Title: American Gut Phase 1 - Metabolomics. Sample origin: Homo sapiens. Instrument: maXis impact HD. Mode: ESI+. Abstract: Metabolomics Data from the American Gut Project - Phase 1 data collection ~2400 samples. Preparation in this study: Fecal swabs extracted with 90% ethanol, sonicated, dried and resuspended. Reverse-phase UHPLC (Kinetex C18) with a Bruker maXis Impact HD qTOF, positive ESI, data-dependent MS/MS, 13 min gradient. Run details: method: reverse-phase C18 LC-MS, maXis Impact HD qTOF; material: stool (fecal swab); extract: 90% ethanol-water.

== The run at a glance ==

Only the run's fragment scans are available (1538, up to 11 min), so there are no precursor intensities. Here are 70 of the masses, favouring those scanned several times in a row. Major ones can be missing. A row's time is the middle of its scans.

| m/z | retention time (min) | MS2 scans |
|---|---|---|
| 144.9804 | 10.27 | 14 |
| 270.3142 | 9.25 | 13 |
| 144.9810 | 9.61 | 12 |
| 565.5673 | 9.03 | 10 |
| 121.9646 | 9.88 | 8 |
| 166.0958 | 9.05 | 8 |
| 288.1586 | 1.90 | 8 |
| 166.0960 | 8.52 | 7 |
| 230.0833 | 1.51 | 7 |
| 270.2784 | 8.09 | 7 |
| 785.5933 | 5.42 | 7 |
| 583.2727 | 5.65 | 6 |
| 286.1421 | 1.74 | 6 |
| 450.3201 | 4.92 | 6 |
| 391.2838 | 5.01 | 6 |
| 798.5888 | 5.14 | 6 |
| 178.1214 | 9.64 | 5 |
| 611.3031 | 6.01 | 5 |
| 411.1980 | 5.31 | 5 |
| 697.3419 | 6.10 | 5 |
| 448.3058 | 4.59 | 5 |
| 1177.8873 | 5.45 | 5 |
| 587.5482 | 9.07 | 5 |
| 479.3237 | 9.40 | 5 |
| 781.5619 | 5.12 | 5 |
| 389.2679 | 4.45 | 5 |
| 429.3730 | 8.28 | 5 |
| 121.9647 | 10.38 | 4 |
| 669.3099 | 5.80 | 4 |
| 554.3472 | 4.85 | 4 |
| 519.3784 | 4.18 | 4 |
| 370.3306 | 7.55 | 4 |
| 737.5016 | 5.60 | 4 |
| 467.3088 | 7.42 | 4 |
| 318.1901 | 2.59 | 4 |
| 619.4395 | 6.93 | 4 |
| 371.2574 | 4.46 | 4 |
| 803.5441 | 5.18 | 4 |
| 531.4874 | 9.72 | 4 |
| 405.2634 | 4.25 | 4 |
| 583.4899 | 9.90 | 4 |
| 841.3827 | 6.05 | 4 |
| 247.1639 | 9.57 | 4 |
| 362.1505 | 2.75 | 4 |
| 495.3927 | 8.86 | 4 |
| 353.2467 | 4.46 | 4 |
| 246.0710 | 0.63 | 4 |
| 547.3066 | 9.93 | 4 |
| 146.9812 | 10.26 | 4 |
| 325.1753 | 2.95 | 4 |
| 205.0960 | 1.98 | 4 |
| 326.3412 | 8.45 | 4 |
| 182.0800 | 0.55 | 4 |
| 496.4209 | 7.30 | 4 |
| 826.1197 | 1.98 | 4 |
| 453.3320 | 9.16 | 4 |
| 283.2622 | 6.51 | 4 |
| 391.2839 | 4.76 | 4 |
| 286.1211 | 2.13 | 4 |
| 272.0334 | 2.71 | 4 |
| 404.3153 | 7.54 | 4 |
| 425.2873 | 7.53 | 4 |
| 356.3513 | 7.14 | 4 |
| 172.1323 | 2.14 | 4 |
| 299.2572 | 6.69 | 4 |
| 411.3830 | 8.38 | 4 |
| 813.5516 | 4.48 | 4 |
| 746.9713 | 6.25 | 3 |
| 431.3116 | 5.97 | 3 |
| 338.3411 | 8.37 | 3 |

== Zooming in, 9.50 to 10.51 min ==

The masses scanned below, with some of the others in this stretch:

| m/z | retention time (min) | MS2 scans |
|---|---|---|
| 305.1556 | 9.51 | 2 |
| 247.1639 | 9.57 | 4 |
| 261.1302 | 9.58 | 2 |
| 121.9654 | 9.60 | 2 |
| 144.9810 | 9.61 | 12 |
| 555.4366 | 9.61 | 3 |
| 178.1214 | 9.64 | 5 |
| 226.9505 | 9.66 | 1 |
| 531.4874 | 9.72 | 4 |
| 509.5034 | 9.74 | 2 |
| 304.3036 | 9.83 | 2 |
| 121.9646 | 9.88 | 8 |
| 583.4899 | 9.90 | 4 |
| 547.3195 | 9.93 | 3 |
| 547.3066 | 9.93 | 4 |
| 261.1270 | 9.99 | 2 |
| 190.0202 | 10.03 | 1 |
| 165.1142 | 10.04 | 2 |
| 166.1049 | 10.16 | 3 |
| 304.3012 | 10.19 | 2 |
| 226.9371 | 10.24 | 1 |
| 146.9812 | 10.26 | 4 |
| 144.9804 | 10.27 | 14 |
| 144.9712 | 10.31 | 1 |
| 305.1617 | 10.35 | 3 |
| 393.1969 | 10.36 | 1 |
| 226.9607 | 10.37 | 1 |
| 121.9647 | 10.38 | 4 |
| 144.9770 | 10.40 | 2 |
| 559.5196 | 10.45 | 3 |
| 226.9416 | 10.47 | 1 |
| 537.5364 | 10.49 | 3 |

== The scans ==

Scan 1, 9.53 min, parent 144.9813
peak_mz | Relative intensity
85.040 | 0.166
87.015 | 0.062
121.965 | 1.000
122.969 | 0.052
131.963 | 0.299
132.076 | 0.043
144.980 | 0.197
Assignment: Reads as inorganic or metal-containing ion.

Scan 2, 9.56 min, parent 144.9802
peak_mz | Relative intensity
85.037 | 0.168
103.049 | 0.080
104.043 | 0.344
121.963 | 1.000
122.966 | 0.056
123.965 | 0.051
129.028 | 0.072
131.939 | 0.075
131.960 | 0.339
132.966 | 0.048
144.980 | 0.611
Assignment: Best ion formula, uncertain: C2H7ClO3P+. A better scan would help confirm this. Some main peaks are unassigned, so the spectrum may be mixed.

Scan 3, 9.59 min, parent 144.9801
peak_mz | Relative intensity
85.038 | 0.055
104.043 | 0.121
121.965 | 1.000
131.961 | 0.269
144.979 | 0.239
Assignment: Best ion formula, uncertain: C2H7ClO3P+. A better scan would help confirm this. Some main peaks are unassigned, so the spectrum may be mixed.

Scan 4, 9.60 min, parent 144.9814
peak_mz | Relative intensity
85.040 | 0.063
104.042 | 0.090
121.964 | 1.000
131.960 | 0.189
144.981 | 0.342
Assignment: Best ion formula, uncertain: C5H2N2NaS+. A better scan would help confirm this. Some main peaks are unassigned, so the spectrum may be mixed.

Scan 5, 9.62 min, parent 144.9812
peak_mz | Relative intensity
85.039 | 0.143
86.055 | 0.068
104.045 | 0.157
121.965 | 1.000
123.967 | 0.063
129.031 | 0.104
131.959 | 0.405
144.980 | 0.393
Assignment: Ion formula C5H2N2NaS+; adduct and structure open. A better scan would help confirm this. Some main peaks are unassigned, so the spectrum may be mixed.

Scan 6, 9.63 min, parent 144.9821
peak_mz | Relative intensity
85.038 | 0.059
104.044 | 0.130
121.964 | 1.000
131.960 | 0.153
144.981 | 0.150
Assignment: Ion formula C5H2N2NaS+; adduct and structure open. A better scan would help confirm this. Some main peaks are unassigned, so the spectrum may be mixed.

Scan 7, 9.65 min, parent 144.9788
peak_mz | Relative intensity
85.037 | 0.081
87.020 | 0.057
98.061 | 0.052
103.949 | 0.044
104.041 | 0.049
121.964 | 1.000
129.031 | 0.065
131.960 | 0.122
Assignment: Reads as inorganic or metal-containing ion.

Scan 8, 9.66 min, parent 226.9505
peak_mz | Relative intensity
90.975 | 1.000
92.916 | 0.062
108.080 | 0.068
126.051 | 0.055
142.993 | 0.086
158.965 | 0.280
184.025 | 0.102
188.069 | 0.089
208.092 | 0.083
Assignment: Reads as salt cluster ion. A better scan would help confirm this.

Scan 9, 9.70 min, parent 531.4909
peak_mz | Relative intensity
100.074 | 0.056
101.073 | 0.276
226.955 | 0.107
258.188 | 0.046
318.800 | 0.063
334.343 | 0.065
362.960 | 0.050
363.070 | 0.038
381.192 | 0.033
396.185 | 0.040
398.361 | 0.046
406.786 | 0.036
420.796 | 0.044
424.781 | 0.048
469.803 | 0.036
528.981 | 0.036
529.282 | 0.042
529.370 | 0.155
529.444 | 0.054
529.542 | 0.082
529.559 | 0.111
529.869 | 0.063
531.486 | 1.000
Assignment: Best ion formula, uncertain: C32H64N2NaO2+. This ion alone may not settle the call.

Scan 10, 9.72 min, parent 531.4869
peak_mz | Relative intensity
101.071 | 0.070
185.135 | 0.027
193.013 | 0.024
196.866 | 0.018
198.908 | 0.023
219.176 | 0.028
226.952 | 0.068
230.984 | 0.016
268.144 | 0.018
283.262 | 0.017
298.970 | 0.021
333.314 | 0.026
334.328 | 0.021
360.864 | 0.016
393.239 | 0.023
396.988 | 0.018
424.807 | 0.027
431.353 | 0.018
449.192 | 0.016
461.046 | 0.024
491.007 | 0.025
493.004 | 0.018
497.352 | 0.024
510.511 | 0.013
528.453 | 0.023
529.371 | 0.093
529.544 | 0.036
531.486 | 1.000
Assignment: Best ion formula, uncertain: C32H64N2NaO2+. This ion alone may not settle the call.

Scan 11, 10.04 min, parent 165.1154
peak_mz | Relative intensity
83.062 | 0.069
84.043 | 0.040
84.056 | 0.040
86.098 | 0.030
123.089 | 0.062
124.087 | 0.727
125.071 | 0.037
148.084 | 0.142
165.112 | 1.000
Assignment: Ion formula C8H13N4+; adduct and structure open.

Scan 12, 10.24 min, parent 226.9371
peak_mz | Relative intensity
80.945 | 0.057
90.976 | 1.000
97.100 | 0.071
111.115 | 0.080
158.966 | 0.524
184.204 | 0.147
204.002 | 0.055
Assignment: No formula scored well. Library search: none.

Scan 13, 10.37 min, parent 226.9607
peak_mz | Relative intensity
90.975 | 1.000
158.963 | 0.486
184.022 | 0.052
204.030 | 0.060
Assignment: Reads as inorganic or metal-containing ion. A better scan would help confirm this.

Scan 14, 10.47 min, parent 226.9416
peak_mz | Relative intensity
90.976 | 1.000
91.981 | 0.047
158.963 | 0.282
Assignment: Reads as inorganic or metal-containing ion. A better scan would help confirm this.

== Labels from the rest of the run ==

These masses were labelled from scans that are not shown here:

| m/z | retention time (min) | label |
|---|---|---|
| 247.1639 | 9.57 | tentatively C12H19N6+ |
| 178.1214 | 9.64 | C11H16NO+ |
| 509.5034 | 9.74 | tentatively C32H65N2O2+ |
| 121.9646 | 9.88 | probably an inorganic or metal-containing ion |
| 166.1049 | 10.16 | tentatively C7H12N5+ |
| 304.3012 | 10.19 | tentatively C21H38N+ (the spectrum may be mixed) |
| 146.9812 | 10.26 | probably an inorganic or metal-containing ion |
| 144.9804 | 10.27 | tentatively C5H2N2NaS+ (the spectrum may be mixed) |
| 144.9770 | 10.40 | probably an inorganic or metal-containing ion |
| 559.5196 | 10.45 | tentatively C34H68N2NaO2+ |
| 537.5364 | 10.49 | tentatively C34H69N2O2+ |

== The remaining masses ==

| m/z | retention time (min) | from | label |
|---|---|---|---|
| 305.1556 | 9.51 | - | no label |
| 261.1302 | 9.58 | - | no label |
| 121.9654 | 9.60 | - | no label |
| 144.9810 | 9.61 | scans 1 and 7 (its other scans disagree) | probably an inorganic or metal-containing ion |
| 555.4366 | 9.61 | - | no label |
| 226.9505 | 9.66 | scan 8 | probably a salt cluster ion |
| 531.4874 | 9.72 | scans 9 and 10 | tentatively C32H64N2NaO2+ |
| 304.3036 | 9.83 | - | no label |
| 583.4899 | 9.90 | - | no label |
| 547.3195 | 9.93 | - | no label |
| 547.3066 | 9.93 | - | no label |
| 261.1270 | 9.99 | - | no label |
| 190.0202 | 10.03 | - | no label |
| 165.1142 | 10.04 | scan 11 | C8H13N4+ |
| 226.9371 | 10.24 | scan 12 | no label |
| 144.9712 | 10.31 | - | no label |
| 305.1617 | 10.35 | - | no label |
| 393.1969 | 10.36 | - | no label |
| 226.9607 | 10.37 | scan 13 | probably an inorganic or metal-containing ion |
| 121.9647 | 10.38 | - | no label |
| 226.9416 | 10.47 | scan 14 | probably an inorganic or metal-containing ion |